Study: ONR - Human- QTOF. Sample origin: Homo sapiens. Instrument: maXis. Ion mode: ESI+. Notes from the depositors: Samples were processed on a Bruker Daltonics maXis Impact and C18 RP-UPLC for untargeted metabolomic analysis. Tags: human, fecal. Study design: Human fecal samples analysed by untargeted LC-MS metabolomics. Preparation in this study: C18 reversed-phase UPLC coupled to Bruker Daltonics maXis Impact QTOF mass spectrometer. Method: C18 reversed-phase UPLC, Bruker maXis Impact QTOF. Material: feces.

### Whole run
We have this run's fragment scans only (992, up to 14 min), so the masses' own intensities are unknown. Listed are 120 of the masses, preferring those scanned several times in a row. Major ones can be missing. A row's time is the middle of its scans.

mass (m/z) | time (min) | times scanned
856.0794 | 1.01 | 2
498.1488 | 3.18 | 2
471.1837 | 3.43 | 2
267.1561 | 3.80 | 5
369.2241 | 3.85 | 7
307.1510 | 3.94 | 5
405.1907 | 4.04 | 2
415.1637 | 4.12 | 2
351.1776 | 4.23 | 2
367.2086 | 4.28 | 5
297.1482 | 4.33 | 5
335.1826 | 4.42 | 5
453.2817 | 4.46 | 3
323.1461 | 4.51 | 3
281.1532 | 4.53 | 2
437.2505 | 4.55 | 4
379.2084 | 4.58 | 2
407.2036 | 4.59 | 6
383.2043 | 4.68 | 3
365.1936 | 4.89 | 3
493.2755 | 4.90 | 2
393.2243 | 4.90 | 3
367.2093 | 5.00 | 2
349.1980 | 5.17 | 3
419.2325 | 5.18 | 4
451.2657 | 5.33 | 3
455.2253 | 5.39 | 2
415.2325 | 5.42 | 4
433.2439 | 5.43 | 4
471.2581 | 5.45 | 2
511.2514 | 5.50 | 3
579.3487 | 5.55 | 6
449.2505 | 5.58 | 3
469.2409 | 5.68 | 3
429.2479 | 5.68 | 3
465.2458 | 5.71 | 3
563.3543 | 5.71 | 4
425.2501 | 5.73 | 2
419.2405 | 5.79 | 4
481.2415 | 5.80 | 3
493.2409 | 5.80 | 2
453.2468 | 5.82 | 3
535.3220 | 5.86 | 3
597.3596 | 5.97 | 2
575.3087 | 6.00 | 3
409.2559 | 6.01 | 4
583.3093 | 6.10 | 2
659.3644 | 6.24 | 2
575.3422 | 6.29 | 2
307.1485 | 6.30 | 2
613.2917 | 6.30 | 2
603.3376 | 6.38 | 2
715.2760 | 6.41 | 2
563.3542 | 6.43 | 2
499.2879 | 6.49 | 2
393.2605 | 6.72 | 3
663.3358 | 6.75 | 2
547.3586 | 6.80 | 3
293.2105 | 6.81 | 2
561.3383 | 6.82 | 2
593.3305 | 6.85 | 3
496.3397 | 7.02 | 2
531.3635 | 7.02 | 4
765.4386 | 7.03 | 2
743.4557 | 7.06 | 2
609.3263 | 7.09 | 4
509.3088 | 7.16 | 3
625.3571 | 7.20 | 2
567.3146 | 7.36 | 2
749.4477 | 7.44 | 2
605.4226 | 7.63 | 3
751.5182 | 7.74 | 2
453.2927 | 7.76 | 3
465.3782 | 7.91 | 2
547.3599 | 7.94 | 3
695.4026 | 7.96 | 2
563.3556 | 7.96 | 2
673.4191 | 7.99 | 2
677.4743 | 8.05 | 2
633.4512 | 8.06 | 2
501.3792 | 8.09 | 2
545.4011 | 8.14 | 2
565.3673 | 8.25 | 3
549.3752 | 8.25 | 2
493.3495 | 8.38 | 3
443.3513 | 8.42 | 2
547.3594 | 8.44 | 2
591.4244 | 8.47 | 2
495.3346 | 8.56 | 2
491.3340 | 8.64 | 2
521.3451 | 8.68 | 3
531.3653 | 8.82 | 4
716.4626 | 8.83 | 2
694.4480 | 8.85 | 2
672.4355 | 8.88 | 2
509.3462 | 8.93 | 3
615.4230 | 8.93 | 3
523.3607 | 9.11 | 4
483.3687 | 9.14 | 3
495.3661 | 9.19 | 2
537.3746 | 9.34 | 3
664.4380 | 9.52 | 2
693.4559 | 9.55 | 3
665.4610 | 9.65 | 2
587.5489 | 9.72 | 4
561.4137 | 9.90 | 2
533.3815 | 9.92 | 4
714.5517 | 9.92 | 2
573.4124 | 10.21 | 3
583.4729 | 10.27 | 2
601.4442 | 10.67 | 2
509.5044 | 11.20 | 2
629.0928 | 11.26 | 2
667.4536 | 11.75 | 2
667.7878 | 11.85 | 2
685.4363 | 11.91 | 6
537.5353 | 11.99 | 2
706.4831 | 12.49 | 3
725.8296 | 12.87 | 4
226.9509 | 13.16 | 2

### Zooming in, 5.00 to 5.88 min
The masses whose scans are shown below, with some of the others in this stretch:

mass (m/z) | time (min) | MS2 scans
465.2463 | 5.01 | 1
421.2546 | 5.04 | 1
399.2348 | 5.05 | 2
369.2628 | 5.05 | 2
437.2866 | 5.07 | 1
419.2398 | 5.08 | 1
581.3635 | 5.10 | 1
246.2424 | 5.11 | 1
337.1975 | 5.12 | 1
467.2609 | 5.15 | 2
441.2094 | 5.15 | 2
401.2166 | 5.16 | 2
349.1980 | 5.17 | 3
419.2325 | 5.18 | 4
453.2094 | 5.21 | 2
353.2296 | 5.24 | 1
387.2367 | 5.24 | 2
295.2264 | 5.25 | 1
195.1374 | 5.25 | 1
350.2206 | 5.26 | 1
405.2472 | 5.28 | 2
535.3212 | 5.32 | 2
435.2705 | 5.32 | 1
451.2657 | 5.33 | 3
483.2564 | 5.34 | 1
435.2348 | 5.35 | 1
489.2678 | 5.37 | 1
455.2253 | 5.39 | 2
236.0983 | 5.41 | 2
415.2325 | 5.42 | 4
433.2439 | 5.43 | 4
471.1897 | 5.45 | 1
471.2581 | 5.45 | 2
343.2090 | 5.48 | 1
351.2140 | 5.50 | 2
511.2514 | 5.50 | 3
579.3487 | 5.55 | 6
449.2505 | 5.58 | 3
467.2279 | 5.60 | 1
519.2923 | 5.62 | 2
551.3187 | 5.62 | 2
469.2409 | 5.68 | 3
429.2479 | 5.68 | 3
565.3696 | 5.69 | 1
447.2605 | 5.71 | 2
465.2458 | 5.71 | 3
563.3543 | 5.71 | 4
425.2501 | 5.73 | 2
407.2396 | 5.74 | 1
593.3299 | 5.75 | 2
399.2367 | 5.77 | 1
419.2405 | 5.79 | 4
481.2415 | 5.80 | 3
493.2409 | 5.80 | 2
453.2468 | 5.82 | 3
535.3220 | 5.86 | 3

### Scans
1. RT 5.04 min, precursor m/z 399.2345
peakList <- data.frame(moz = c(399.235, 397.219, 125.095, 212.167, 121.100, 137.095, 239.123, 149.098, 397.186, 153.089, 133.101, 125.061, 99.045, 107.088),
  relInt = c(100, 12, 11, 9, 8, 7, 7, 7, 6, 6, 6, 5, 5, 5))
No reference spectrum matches. No formula scored well. By mass alone: 133.101 C10H13+.

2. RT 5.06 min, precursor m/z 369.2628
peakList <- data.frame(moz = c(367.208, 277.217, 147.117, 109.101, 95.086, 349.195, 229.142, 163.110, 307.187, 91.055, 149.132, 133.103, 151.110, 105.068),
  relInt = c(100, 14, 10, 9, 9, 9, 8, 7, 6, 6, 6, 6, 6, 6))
Tentative composition C21H37O5+. A better scan would help confirm this. Much of the strong signal is not assigned to this ion.

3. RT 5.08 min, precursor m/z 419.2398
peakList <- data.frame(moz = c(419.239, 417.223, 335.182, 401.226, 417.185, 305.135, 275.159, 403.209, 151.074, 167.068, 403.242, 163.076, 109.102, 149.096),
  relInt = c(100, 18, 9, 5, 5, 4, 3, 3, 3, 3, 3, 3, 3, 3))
Tentative composition C22H36NaO6+.

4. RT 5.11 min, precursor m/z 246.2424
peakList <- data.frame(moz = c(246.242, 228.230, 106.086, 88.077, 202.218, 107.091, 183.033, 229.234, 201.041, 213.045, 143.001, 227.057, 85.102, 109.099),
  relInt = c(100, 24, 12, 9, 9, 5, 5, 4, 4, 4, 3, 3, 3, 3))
Composition C14H32NO2+; not identified further. A better scan would help confirm this.

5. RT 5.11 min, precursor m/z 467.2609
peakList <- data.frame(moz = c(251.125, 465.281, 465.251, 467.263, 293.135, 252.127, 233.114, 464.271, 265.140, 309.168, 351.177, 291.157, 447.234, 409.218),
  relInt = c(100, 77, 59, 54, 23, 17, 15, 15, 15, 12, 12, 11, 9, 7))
Likely formula C23H40O8 ([M+Na]+, ion C23H40NaO8+).
Peak formulas, by exact mass: 233.114 C12H18NaO3+; 251.125 C12H20NaO4+; 265.140 C13H22NaO4+; 291.157 C15H24NaO4+; 293.135 C14H22NaO5+; 309.168 C15H26NaO5+; 351.177 C17H28NaO6+; 409.218 C20H34NaO7+ (C3H6O lost); 467.263 precursor

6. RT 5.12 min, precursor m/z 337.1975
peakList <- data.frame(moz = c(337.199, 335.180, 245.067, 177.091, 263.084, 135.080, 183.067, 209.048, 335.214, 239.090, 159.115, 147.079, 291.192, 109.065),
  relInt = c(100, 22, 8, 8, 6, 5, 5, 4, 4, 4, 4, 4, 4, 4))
Tentative composition C17H30NaO5+. A better scan would help confirm this.

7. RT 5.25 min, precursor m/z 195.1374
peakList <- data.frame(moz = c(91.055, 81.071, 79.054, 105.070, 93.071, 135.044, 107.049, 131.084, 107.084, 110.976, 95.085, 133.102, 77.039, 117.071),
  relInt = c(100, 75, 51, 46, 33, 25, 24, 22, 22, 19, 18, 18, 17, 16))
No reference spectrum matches. No formula scored well. By mass alone: 105.070 C8H9+, 95.085 C7H11+, 79.054 C6H7+, 77.039 C6H5+.

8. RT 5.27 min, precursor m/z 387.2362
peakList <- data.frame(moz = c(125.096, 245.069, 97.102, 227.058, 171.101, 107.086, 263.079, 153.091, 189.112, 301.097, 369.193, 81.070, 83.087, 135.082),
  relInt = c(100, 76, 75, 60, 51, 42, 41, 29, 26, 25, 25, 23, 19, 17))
Tentative composition C20H35O7+. A better scan would help confirm this.
Peak formulas, by exact mass: 81.070 C6H9+; 97.102 C7H13+; 107.086 C8H11+; 125.096 C8H13O+; 153.091 C9H13O2+; 171.101 C9H15O3+; 189.112 C9H17O4+

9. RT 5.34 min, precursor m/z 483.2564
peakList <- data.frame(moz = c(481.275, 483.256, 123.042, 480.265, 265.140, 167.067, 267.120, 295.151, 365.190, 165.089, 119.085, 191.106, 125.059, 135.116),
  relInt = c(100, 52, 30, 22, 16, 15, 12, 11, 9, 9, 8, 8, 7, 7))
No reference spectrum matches. No formula scored well. By mass alone: 125.059 C7H9O2+, 119.085 C9H11+.

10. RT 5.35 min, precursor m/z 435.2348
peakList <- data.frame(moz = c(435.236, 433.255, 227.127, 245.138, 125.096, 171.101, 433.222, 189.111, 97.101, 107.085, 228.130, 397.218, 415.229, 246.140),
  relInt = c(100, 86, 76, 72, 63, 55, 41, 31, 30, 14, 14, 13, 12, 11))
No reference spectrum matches. No formula scored well. Precursor loses HF to 415.229. By mass alone: 125.096 C8H13O+, 107.085 C8H11+, 97.101 C7H13+.

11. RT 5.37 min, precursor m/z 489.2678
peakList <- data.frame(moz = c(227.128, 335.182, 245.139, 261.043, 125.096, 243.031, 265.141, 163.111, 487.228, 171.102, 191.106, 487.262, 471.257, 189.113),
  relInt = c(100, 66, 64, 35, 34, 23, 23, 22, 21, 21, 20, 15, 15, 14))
Possibly a dimer of the ion at 245.139. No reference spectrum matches. No formula scored well. Precursor loses H2O to 471.257. By mass alone: 171.102 C9H15O3+, 125.096 C8H13O+.

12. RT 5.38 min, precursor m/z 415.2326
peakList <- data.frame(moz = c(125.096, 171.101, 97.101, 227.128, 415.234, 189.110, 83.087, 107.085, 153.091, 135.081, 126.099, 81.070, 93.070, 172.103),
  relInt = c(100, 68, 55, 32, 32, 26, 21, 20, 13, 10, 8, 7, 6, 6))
Composition C21H35O8+; not identified further.
Peak formulas, by exact mass: 81.070 C6H9+; 93.070 C7H9+; 97.101 C7H13+; 107.085 C8H11+; 125.096 C8H13O+; 153.091 C9H13O2+; 171.101 C9H15O3+; 227.128 C12H19O4+; 415.234 precursor

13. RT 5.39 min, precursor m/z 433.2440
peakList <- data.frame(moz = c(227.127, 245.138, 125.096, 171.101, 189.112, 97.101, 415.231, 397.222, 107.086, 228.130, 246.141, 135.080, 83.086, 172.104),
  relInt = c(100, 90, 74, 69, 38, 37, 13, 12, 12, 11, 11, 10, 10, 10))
Tentative composition C21H37O9+.
Peak formulas, by exact mass: 83.086 C6H11+; 97.101 C7H13+; 107.086 C8H11+; 125.096 C8H13O+; 135.080 C9H11O+; 171.101 C9H15O3+; 189.112 C9H17O4+; 227.127 C12H19O4+; 245.138 C12H21O5+; 397.222 C21H33O7+ (2 H2O lost); 415.231 C21H35O8+ (H2O lost)

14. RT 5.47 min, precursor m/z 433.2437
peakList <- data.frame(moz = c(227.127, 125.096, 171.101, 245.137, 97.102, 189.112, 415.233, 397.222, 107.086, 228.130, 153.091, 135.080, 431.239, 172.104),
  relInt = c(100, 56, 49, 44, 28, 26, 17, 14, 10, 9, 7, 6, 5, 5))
Tentative composition C21H37O9+.
Peak formulas, by exact mass: 97.102 C7H13+; 107.086 C8H11+; 125.096 C8H13O+; 135.080 C9H11O+; 153.091 C9H13O2+; 171.101 C9H15O3+; 189.112 C9H17O4+; 227.127 C12H19O4+; 245.137 C12H21O5+; 397.222 C21H33O7+ (2 H2O lost); 415.233 C21H35O8+ (H2O lost)

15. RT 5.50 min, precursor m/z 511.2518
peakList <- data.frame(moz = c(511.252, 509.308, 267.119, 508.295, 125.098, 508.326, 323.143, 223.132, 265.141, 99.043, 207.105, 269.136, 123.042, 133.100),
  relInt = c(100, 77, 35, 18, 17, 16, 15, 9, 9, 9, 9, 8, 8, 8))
Tentative composition C24H40NaO10+. A better scan would help confirm this.

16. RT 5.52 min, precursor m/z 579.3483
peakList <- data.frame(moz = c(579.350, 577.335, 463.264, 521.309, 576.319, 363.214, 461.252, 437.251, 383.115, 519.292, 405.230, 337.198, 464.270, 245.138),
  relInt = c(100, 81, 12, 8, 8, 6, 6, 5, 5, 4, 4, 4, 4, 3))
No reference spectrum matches. Ranked ion formulas (unconfirmed): C30H52NaO9+, score 0.12.

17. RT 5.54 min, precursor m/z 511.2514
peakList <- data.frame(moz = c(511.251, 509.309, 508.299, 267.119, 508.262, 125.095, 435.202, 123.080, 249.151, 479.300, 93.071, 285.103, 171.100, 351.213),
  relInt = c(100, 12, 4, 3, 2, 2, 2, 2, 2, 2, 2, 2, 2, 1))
Tentative composition C24H40NaO10+. A better scan would help confirm this.

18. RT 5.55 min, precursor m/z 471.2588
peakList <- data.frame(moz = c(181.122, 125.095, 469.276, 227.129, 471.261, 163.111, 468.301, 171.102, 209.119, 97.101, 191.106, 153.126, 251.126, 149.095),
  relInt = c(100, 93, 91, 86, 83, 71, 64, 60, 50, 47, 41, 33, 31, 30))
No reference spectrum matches. No formula scored well. By mass alone: 171.102 C9H15O3+, 97.101 C7H13+.

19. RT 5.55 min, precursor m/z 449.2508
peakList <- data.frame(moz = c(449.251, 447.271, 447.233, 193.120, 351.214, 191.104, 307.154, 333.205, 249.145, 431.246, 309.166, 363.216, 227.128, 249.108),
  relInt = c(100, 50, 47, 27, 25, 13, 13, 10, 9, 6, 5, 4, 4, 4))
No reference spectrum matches. No formula scored well.

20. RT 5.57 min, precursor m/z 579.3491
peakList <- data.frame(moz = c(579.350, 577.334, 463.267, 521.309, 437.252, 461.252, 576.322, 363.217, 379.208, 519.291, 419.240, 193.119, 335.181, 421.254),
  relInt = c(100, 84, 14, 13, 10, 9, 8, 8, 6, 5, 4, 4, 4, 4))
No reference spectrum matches. No formula scored well.

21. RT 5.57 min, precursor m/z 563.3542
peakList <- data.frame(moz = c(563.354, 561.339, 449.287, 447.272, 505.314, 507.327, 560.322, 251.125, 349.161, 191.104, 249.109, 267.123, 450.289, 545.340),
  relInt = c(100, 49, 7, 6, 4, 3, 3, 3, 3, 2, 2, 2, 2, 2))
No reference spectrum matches. No formula scored well.

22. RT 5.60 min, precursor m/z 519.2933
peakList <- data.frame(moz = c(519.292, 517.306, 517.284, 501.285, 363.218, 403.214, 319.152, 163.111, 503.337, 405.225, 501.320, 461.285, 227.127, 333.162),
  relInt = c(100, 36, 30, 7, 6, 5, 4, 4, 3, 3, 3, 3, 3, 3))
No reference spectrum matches. No formula scored well. Precursor loses H2O to 501.285.

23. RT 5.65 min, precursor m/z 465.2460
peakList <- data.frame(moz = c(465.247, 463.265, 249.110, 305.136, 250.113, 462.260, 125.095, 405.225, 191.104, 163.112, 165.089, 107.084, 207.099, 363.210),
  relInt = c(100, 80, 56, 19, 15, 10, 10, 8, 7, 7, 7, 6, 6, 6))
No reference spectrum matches. No formula scored well. Precursor loses C2H4O2 to 405.225. By mass alone: 163.112 C11H15O+.

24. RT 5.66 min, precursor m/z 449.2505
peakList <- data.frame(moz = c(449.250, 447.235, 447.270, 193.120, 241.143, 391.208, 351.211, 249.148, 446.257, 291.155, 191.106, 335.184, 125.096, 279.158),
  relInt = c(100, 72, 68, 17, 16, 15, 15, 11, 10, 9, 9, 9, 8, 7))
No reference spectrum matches. No formula scored well. By mass alone: 125.096 C8H13O+.

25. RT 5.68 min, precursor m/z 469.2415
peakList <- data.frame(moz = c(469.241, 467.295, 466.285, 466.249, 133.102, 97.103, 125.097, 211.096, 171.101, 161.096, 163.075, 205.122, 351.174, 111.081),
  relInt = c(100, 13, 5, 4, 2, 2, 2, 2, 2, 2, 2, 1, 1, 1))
Composition C22H38NaO9+; not identified further. A better scan would help confirm this.

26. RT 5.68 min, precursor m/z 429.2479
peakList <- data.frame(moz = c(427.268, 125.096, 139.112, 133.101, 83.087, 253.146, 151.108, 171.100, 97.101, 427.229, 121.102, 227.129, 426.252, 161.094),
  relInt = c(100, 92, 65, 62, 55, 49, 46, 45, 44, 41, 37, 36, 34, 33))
Tentative composition C22H37O8+.

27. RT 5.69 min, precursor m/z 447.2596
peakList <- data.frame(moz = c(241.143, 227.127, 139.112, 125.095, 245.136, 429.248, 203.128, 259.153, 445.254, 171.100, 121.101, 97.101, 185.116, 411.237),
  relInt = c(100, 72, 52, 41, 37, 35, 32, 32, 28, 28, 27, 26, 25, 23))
Tentative composition C22H39O9+.
Peak formulas, by exact mass: 97.101 C7H13+; 121.101 C9H13+; 125.095 C8H13O+; 139.112 C9H15O+; 185.116 C10H17O3+; 203.128 C10H19O4+; 227.127 C12H19O4+; 241.143 C13H21O4+; 259.153 C13H23O5+; 411.237 C22H35O7+ (2 H2O lost); 429.248 C22H37O8+ (H2O lost)

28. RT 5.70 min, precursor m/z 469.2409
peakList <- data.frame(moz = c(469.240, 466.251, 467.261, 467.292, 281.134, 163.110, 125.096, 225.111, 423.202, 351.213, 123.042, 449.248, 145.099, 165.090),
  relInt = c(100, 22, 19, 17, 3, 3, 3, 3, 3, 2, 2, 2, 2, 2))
Composition C22H38NaO9+; not identified further. A better scan would help confirm this.

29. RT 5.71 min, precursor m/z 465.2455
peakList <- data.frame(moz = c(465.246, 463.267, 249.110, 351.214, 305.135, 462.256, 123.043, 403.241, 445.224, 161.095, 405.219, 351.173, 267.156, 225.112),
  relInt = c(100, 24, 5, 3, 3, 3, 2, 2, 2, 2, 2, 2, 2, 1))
Tentative composition C23H38NaO8+.

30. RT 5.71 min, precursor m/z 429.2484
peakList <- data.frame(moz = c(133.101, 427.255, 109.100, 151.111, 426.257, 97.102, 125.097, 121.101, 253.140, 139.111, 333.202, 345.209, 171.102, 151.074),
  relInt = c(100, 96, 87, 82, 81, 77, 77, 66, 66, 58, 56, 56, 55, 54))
Tentative composition C22H37O8+.

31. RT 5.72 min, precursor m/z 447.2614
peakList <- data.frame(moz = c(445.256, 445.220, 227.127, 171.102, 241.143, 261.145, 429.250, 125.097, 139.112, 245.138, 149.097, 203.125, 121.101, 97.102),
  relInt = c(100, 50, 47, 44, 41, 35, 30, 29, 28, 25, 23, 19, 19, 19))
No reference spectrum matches. No formula scored well. Precursor loses H2O to 429.250. By mass alone: 171.102 C9H15O3+, 149.097 C10H13O+, 139.112 C9H15O+, 121.101 C9H13+, 97.102 C7H13+.

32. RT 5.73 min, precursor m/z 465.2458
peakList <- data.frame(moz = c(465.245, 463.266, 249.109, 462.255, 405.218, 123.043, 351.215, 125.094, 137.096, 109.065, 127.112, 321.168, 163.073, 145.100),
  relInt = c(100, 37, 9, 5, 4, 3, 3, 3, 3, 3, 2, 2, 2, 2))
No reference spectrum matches. No formula scored well. By mass alone: 137.096 C9H13O+, 127.112 C8H15O+, 109.065 C7H9O+.

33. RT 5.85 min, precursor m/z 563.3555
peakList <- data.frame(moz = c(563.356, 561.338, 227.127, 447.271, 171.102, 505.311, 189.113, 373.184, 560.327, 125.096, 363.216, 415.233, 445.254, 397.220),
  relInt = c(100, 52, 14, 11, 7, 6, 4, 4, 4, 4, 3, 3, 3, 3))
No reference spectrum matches. No formula scored well. By mass alone: 171.102 C9H15O3+, 125.096 C8H13O+.

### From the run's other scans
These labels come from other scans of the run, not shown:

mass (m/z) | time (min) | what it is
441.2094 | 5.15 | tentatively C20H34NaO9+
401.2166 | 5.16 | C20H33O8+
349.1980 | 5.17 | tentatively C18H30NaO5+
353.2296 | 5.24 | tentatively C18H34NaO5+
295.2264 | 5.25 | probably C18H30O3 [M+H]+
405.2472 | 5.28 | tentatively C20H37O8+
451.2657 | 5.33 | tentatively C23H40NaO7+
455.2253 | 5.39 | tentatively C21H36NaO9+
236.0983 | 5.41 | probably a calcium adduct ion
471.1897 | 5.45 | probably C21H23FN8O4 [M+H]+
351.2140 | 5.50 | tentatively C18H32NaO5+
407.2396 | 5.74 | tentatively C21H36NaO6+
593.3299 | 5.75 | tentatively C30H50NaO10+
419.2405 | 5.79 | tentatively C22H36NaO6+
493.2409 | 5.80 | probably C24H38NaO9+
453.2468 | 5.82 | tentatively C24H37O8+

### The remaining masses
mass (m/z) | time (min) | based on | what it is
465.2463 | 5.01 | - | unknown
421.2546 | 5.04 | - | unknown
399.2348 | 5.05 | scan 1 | unknown
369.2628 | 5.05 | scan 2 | tentatively C21H37O5+ (the spectrum may be mixed)
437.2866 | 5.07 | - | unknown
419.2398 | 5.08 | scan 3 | tentatively C22H36NaO6+
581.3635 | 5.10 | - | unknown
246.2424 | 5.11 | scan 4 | probably C14H32NO2+
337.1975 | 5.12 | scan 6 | tentatively C17H30NaO5+
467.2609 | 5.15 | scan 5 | probably C23H40O8 [M+Na]+
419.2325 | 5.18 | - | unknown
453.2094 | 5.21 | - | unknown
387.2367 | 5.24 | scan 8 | tentatively C20H35O7+
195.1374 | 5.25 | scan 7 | unknown
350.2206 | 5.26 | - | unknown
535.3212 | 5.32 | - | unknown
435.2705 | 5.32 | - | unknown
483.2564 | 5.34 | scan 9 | unknown
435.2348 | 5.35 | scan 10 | unknown
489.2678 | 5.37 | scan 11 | unknown
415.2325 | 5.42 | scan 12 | C21H35O8+
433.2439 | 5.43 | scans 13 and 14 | tentatively C21H37O9+
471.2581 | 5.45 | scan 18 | unknown
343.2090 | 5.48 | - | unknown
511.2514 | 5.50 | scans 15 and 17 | tentatively C24H40NaO10+
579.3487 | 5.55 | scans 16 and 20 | unknown
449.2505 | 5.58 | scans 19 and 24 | unknown
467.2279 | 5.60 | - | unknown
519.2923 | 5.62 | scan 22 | unknown
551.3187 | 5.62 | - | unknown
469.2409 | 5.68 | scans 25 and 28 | probably C22H38NaO9+
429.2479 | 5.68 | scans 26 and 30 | tentatively C22H37O8+
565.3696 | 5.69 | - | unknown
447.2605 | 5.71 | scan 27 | tentatively C22H39O9+
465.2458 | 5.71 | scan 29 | tentatively C23H38NaO8+
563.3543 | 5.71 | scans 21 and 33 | unknown
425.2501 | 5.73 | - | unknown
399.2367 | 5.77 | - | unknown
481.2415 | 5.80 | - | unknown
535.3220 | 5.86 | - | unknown